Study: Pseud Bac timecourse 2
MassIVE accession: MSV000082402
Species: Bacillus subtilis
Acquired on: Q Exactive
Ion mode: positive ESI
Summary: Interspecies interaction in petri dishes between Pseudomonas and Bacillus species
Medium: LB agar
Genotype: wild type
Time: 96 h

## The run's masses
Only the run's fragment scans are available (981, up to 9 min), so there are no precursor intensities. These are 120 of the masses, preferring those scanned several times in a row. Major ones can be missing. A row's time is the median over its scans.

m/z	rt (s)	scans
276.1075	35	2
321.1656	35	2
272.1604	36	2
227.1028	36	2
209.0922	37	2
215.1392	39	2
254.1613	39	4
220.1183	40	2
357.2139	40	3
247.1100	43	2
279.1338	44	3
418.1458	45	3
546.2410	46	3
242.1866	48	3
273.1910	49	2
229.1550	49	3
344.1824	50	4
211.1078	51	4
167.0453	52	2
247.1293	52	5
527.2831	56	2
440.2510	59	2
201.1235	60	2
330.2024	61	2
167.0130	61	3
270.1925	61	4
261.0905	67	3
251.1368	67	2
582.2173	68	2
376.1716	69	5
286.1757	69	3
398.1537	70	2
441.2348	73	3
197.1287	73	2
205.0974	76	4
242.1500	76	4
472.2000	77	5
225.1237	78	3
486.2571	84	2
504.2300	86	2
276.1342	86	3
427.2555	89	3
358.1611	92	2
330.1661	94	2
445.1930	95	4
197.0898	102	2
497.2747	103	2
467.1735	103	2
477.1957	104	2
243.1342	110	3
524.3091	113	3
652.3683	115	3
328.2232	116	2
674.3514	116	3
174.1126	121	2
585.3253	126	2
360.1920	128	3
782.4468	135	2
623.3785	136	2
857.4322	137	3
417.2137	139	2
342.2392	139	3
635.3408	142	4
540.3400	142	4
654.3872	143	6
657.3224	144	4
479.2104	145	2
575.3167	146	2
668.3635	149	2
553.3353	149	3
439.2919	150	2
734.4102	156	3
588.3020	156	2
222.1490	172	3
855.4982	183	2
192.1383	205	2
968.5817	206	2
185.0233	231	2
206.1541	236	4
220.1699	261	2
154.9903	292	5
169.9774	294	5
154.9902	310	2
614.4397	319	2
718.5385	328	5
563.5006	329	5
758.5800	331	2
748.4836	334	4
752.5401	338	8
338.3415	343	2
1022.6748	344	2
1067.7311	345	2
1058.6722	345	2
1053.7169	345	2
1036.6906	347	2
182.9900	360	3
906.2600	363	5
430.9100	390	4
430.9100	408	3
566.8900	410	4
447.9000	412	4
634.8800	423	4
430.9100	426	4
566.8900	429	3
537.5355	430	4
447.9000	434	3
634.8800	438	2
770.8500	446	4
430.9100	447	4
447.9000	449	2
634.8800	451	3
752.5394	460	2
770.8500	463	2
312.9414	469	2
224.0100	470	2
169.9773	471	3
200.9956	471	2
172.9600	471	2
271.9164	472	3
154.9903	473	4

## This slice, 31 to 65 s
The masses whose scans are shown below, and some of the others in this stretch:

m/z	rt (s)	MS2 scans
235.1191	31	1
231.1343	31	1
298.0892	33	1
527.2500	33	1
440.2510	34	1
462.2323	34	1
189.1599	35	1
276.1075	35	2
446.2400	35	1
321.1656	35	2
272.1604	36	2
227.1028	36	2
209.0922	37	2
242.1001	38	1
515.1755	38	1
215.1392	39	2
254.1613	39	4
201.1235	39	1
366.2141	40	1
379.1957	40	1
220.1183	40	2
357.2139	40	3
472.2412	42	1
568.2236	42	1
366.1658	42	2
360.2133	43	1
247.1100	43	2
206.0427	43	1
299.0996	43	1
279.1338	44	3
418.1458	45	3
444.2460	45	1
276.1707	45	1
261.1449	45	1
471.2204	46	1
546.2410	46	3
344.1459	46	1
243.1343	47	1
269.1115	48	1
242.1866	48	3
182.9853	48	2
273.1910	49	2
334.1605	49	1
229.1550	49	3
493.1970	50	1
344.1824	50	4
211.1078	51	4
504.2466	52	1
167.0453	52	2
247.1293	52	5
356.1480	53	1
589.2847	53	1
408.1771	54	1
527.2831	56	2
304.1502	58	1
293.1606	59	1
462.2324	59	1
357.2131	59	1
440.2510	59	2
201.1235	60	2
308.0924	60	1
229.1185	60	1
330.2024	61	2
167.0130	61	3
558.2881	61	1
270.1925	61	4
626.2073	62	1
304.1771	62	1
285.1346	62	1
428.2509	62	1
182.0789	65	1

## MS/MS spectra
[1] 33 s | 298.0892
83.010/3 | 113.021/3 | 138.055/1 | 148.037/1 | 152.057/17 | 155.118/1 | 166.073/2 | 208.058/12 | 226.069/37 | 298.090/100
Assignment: Ion C11H17NNaO7+, likely [M+Na]+ of C11H17NO7; structure open.
Possible structures for C11H17NO7 [M+Na]+ (probability): CC(O)=NC1C2OCC(O2)C(O)C1OC(C)C(=O)O 48%; CC(=O)NC1C2COC(O2)C(O)C1OC(C)C(=O)O 5%; something else 47%

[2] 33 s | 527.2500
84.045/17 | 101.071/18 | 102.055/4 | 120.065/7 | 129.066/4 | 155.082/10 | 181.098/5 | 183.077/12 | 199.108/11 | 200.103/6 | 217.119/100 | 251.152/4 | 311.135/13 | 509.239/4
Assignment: Small ions: 155.082 C7H11N2O2+, 120.065 C4H10NO3+, 101.071 C4H9N2O+, 84.045 C4H6NO+. Commonly read as 84.045 (glutamate or glutamine fragment), though other structures fit. Candidate ion formulas, none certain: C27H35N4O7+ 0.36.

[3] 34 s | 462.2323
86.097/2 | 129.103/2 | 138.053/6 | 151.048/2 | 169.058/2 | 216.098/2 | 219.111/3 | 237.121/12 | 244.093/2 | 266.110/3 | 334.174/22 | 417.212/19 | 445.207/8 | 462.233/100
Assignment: Ion C20H33N5NaO6+, likely [M+Na]+ of C20H33N5O6; structure open. This ion alone may not settle the call.

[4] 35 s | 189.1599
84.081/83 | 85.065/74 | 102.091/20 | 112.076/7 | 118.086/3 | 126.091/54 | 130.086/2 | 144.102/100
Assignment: The ion is C9H21N2O2+.

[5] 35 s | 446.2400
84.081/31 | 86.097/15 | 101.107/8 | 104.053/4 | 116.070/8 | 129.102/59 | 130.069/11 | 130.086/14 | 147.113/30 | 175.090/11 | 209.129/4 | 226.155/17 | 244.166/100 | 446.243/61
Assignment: Small ions: 147.113 C6H15N2O2+, 130.086 C6H12NO2+, 129.102 C6H13N2O+, 86.097 C5H12N+, 84.081 C5H10N+. Commonly read as 86.097 (leucine or isoleucine immonium), 84.081 (lysine or pipecolate immonium), though other structures fit. Candidate ion formulas, none certain: C22H32N5O5+ 0.10.

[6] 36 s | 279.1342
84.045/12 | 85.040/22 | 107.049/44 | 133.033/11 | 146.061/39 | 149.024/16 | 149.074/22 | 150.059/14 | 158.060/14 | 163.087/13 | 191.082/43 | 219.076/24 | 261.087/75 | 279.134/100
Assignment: The ion is C14H19N2O4+. Class: Carboxylic acids and derivatives. A better scan would help confirm this.

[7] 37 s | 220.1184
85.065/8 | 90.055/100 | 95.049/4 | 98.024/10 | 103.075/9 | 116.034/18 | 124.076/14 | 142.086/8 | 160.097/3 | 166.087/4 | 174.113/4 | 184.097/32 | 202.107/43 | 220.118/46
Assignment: [M+H]+, C9H17NO5, CC(C)(CO)C(O)C(=O)NCCC(=O)O, pantothenic acid [level 2] Stereochemistry is not determined.

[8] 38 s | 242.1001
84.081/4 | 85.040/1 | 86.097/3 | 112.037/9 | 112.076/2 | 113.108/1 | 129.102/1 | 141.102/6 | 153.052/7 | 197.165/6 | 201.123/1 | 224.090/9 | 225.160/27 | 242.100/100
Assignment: Elutes with scan 7, and together they fit one molecule, C9H17NO5, as [M+H]+ there and [M+Na]+ here. Mass differences fit H2O to 224.090. [M+Na]+ of C9H17NO5, probably pantothenic acid, CC(C)(CO)C(O)C(=O)NCCC(=O)O.

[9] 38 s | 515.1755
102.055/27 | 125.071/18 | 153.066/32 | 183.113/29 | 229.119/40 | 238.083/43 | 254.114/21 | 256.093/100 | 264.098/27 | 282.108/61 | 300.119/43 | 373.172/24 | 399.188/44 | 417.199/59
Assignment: Ion C17H32N4O12P+, likely [M+H]+ of C17H31N4O12P; structure open.

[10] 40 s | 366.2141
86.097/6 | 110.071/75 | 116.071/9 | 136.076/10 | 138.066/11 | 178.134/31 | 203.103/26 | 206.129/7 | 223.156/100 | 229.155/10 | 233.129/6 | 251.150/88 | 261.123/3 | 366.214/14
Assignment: Ion C17H28N5O4+, likely [M+H]+ of C17H27N5O4; structure open. Class: Carboxylic acids and derivatives.
Possible structures for C17H27N5O4 [M+H]+ (probability): CCC(C)C(NC(=O)C(N)Cc1cnc[nH]1)C(=O)N1CCCC1C(=O)O 17%; CC(C)CC(NC(=O)C(N)Cc1cnc[nH]1)C(=O)N1CCCC1C(=O)O 16%; something else 67%

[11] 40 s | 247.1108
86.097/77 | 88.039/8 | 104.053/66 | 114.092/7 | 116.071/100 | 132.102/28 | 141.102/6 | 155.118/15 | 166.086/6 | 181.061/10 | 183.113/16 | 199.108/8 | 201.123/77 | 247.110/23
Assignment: Tentatively Methionylproline, CSCCC(N)C(=O)N1CCCC1C(=O)O or a related isomer (C10H18N2O3S, [M+H]+). Class: Carboxylic acids and derivatives.

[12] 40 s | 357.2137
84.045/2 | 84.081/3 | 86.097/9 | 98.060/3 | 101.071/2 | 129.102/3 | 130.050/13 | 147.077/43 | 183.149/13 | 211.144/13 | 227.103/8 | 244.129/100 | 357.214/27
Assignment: Tentatively Ile-Pro-Gln, CCC(C)C(N)C(=O)N1CCCC1C(=O)NC(CCC(N)=O)C(=O)O or a related isomer (C16H28N4O5, [M+H]+).
Possible structures for C16H28N4O5 [M+H]+ (probability): Ile-Pro-Gln, CCC(C)C(N)C(=O)N1CCCC1C(=O)NC(CCC(N)=O)C(=O)O 38%; Leu-Pro-Gln, CC(C)CC(N)C(=O)N1CCCC1C(=O)NC(CCC(N)=O)C(=O)O 20%; something else 42%

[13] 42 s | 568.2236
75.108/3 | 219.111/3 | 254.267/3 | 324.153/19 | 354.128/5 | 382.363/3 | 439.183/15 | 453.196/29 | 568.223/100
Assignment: Ion C22H35N5NaO11+, likely [M+Na]+ of C22H35N5O11; structure open. Class: Polypeptides.
Possible structures for C22H35N5O11 [M+Na]+ (probability): CC(C)C(NC(=O)C(N)CC(=O)O)C(=O)N1CCCC1C(=O)NC(CO)C(=O)NC(CCC(=O)O)C(=O)O (in silico) 12%; something else 88%

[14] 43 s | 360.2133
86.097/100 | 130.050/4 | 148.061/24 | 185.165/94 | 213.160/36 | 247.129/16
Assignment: Ion C16H30N3O6+, likely [M+H]+ of C16H29N3O6; structure open.
Possible structures for C16H29N3O6 [M+H]+ (probability): Leu-Val-Glu, CC(C)CC(N)C(=O)NC(C(=O)NC(CCC(=O)O)C(=O)O)C(C)C 18%; Ile-Val-Glu, CCC(C)C(N)C(=O)NC(C(=O)NC(CCC(=O)O)C(=O)O)C(C)C 9%; Val-Leu-Glu, CC(C)CC(NC(=O)C(N)C(C)C)C(=O)NC(CCC(=O)O)C(=O)O 4%; something else 69%

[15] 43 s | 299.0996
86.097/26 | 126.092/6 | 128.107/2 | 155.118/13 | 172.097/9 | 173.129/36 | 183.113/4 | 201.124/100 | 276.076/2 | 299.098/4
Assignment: Ion C9H20N2O7P+, likely [M+H]+ of C9H19N2O7P; structure open. Class: Carboxylic acids and derivatives.

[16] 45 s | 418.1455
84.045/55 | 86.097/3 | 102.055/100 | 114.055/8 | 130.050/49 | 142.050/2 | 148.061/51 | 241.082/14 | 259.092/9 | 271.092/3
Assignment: Ion C16H24N3O10+, likely [M+H]+ of C16H23N3O10; structure open.

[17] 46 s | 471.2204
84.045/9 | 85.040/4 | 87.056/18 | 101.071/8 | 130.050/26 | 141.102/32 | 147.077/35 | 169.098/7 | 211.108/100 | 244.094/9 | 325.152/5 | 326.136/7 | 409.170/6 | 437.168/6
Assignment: Ion C19H31N6O8+, likely [M+H]+ of C19H30N6O8; structure open. Class: Carboxylic acids and derivatives.

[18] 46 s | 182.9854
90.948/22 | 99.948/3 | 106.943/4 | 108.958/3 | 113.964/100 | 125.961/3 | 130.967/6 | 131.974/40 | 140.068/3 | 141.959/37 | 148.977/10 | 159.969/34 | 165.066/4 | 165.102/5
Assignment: Reads as iron adduct ion (FeC5H7N2O2+).

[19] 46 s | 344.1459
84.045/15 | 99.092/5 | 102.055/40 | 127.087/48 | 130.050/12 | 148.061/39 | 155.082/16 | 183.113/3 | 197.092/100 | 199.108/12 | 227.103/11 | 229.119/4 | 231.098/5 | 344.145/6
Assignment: Ion C14H22N3O7+, likely [M+H]+ of C14H21N3O7; structure open.

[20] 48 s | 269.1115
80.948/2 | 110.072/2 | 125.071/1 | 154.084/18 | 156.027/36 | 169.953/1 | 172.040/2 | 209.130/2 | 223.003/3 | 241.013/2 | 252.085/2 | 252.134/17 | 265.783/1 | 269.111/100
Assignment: Ion C10H18N2NaO5+, likely [M+Na]+ of C10H18N2O5; structure open.
Possible structures for C10H18N2O5 [M+Na]+ (probability): aspartylleucine, CC(C)CC(NC(=O)C(N)CC(=O)O)C(=O)O 7%; Ile-Asp, CCC(C)C(N)C(=O)NC(CC(=O)O)C(=O)O 3%; something else 90%

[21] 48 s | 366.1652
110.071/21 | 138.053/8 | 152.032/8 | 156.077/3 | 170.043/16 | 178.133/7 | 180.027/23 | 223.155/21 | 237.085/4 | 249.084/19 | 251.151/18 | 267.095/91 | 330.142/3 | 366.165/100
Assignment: Ion C15H25N3NaO6+, likely [M+Na]+ of C15H25N3O6; structure open.
Possible structures for C15H25N3O6 [M+Na]+ (probability): Pro-Glu-Val, CC(C)C(NC(=O)C(CCC(=O)O)NC(=O)C1CCCN1)C(=O)O 49%; something else 51%

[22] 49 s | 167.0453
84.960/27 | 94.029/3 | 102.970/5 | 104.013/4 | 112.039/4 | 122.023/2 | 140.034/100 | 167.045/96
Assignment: Ion C7H7N2O3+, likely [M+H]+ of C7H6N2O3; structure open. Class: Pyridines and derivatives.
Possible structures for C7H6N2O3 [M+H]+ (probability): 6-carbamoylpyridine-2-carboxylic acid, NC(=O)c1cccc(C(=O)O)n1 12%; 2-carbamoylpyridine-4-carboxylic acid, NC(=O)c1cc(C(=O)O)ccn1 8%; something else 80%

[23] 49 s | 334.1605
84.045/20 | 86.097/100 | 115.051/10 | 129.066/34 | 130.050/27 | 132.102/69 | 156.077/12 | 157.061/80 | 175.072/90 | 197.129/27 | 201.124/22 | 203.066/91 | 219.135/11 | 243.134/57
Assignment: Ion C13H24N3O7+, likely [M+H]+ of C13H23N3O7; structure open.
Possible structures for C13H23N3O7 [M+H]+ (probability): Ser-Asp-Leu, CC(C)CC(NC(=O)C(CC(=O)O)NC(=O)C(N)CO)C(=O)O 8%; Ser-Asp-Ile, CCC(C)C(NC(=O)C(CC(=O)O)NC(=O)C(N)CO)C(=O)O 5%; something else 87%

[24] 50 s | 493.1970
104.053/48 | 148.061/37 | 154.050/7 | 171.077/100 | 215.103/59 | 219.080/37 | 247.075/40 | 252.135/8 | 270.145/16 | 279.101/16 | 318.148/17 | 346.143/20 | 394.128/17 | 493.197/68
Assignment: Ion C19H33N4O9S+, likely [M+H]+ of C19H32N4O9S; structure open. Class: Polypeptides.
Possible structures for C19H32N4O9S [M+H]+ (probability): CSCCC(NC(=O)C(CC(=O)O)NC(=O)C(N)C(C)C)C(=O)NC(CCC(=O)O)C(=O)O (in silico) 16%; something else 84%

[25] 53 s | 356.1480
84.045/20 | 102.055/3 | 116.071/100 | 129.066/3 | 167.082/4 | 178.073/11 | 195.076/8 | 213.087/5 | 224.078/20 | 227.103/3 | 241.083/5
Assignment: Small ions: 116.071 C5H10NO2+, 84.045 C4H6NO+. Commonly read as 84.045 (glutamate or glutamine fragment), though other structures fit.

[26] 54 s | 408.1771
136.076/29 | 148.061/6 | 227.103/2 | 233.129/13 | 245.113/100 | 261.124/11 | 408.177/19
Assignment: [M+H]+ of C19H25N3O7; probably Tyr-Pro-Glu, NC(Cc1ccc(O)cc1)C(=O)N1CCCC1C(=O)NC(CCC(=O)O)C(=O)O or a near isomer.

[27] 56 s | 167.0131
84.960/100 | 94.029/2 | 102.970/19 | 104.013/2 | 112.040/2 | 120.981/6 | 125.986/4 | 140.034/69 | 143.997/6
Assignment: Reads as calcium adduct ion (CaC5H7N2O2+). A better scan would help confirm this.

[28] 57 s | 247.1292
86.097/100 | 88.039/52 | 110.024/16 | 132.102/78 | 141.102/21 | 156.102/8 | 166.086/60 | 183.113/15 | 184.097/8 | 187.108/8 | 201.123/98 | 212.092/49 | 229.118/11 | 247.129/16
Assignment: Appears at about the same time as scan 20, and the two masses fit one molecule, C10H18N2O5, as [M+Na]+ there and [M+H]+ here. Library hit: aspartylleucine; C10H18N2O5; [M+H]+; CC(C)CC(NC(=O)C(N)CC(=O)O)C(=O)O. No standard was run, so an isomer is possible.

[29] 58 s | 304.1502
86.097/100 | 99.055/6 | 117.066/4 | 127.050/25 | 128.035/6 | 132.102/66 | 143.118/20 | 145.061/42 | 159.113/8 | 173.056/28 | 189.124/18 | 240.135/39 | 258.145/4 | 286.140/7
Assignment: Ion C12H22N3O6+, likely [M+H]+ of C12H21N3O6; structure open. Class: Polypeptides.
Possible structures for C12H21N3O6 [M+H]+ (probability): Asp-Gly-Leu, CC(C)CC(NC(=O)CNC(=O)C(N)CC(=O)O)C(=O)O 17%; Asp-Gly-Ile, CCC(C)C(NC(=O)CNC(=O)C(N)CC(=O)O)C(=O)O 9%; something else 74%

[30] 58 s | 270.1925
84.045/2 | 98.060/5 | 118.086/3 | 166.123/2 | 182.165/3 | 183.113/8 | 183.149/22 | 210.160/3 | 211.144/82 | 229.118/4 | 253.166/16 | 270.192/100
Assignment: Mass differences fit NH3 to 253.166. Tentatively cyclo(L-Leu-Arg), CC(C)CC1NC(=O)C(CCCNC(=N)N)NC1=O or a related isomer (C12H23N5O2, [M+H]+). Class: Carboxylic acids and derivatives.
Possible structures for C12H23N5O2 [M+H]+ (probability): cyclo(L-Leu-Arg), CC(C)CC1NC(=O)C(CCCNC(=N)N)NC1=O 42%; CCC(C)C1NC(=O)C(CCCNC(=N)N)NC1=O (in silico) 8%; something else 50%

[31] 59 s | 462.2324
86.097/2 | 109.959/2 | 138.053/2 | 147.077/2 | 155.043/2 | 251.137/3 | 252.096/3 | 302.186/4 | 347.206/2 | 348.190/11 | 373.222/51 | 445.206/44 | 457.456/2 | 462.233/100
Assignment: Ion C20H33N5NaO6+, likely [M+Na]+ of C20H33N5O6; structure open. This ion alone may not settle the call.

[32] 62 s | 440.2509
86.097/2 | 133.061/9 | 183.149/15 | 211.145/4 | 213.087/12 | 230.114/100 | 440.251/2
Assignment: Elutes with scan 31, and together they fit one molecule, C20H33N5O6, as [M+Na]+ there and [M+H]+ here. The ion is then C20H34N5O6+.
Possible structures for C20H33N5O6 [M+H]+ (probability): CCC(C)C(NC(=O)C1CCCN1)C(=O)N1CCCC1C(=O)NC(CC(N)=O)C(=O)O (in silico) 13%; CC(C)CC(NC(=O)C1CCCN1)C(=O)N1CCCC1C(=O)NC(CC(N)=O)C(=O)O (in silico) 9%; something else 78%

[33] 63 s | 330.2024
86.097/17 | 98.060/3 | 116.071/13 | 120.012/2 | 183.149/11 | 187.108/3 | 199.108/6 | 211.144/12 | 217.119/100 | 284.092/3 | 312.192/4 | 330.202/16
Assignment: The ion is C15H28N3O5+. Class: Carboxylic acids and derivatives. May be an in-source fragment.

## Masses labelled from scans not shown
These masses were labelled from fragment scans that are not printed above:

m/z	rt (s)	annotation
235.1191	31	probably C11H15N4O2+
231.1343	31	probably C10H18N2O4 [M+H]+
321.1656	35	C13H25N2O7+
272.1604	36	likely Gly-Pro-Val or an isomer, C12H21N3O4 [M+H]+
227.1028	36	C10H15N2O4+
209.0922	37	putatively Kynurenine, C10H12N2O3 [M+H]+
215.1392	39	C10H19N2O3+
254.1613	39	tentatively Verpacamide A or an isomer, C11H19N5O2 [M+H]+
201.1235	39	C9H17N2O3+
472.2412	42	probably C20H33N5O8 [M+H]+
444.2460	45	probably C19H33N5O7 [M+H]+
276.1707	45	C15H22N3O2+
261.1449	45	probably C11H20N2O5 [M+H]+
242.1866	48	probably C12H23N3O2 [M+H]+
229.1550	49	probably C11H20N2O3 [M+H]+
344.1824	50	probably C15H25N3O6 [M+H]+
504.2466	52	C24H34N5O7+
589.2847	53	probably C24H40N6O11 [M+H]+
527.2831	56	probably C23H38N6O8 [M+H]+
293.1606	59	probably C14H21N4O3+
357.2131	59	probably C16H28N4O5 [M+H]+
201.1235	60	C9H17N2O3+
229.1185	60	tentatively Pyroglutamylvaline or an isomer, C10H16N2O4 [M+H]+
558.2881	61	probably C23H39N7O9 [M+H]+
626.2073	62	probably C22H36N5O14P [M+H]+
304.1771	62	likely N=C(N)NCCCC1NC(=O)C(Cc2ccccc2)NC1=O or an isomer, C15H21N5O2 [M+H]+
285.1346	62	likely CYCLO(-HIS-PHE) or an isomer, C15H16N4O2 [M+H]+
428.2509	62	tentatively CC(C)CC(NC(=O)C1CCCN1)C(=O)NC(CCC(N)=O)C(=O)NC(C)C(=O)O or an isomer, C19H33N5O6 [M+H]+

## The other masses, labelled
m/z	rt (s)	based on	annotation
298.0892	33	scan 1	probably C11H17NO7 [M+Na]+
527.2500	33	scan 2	unknown
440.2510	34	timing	probably [M+H]+ of the molecule that gives 462.2323 (C20H33N5O6)
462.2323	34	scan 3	probably C20H33N5O6 [M+Na]+
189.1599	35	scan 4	C9H21N2O2+
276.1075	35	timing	probably [M+H]+ of the molecule that gives 298.0892 (C11H17NO7)
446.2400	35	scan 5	unknown
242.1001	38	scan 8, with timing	probably [M+Na]+ of the molecule that gives 220.1183 (putatively pantothenic acid)
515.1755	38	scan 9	probably C17H31N4O12P [M+H]+
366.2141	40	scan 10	probably C17H27N5O4 [M+H]+
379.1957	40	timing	probably [M+Na]+ of the molecule that gives 357.2139 (tentatively Ile-Pro-Gln or an isomer)
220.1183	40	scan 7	putatively pantothenic acid, C9H17NO5 [M+H]+
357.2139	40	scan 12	tentatively Ile-Pro-Gln or an isomer, C16H28N4O5 [M+H]+
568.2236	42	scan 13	probably C22H35N5O11 [M+Na]+
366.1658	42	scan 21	probably C15H25N3O6 [M+Na]+
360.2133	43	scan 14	probably C16H29N3O6 [M+H]+
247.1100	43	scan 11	tentatively Methionylproline or an isomer, C10H18N2O3S [M+H]+
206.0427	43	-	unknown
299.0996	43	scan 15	probably C9H19N2O7P [M+H]+
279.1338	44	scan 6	probably C14H19N2O4+
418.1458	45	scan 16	probably C16H23N3O10 [M+H]+
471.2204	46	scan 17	probably C19H30N6O8 [M+H]+
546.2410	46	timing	probably [M+H]+ of the molecule that gives 568.2236 (C22H35N5O11)
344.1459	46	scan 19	probably C14H21N3O7 [M+H]+
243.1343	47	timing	probably [M+H-H2O]+ of the molecule that gives 261.1449 (C11H20N2O5)
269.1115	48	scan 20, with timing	probably [M+Na]+ of the molecule that gives 247.1293 (putatively aspartylleucine or an isomer)
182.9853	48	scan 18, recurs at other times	probably an iron adduct ion (perhaps background, or a peak's tail)
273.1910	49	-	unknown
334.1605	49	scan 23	probably C13H23N3O7 [M+H]+
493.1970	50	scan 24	probably C19H32N4O9S [M+H]+
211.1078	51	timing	probably [M+H-2H2O]+ of the molecule that gives 247.1293 (putatively aspartylleucine or an isomer)
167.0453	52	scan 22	probably C7H6N2O3 [M+H]+
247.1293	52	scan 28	putatively aspartylleucine or an isomer, C10H18N2O5 [M+H]+
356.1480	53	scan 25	unknown
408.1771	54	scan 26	likely Tyr-Pro-Glu or an isomer, C19H25N3O7 [M+H]+
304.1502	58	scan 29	probably C12H21N3O6 [M+H]+
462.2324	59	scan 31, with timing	probably [M+Na]+ of the molecule that gives 440.2510 (C20H33N5O6)
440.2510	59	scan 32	probably C20H33N5O6 [M+H]+
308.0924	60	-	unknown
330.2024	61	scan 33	C15H28N3O5+
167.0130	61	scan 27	probably a calcium adduct ion
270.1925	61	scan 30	tentatively cyclo(L-Leu-Arg) or an isomer, C12H23N5O2 [M+H]+
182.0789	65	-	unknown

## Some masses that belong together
- At 33 s, 2 masses probably come from one molecule, C11H17NO7: 298.0892 [M+Na]+ and 276.1075 [M+H]+.
- At 34 s, 2 masses probably come from one molecule, C20H33N5O6: 462.2323 [M+Na]+ and 440.2510 [M+H]+.
- At 40 s, 2 masses probably come from one molecule, putatively pantothenic acid (C9H17NO5): 220.1183 [M+H]+ and 242.1001 [M+Na]+.
- At 40 s, 2 masses probably come from one molecule, tentatively Ile-Pro-Gln or an isomer (C16H28N4O5): 357.2139 [M+H]+ and 379.1957 [M+Na]+.
- At 42 s, 2 masses probably come from one molecule, C22H35N5O11: 568.2236 [M+Na]+ and 546.2410 [M+H]+.
- At 45 s, 2 masses probably come from one molecule, C11H20N2O5: 261.1449 [M+H]+ and 243.1343 [M+H-H2O]+.
- At 52 s, 3 masses probably come from one molecule, putatively aspartylleucine or an isomer (C10H18N2O5): 247.1293 [M+H]+, 269.1115 [M+Na]+ and 211.1078 [M+H-2H2O]+.
- At 59 s, 2 masses probably come from one molecule, C20H33N5O6: 440.2510 [M+H]+ and 462.2324 [M+Na]+.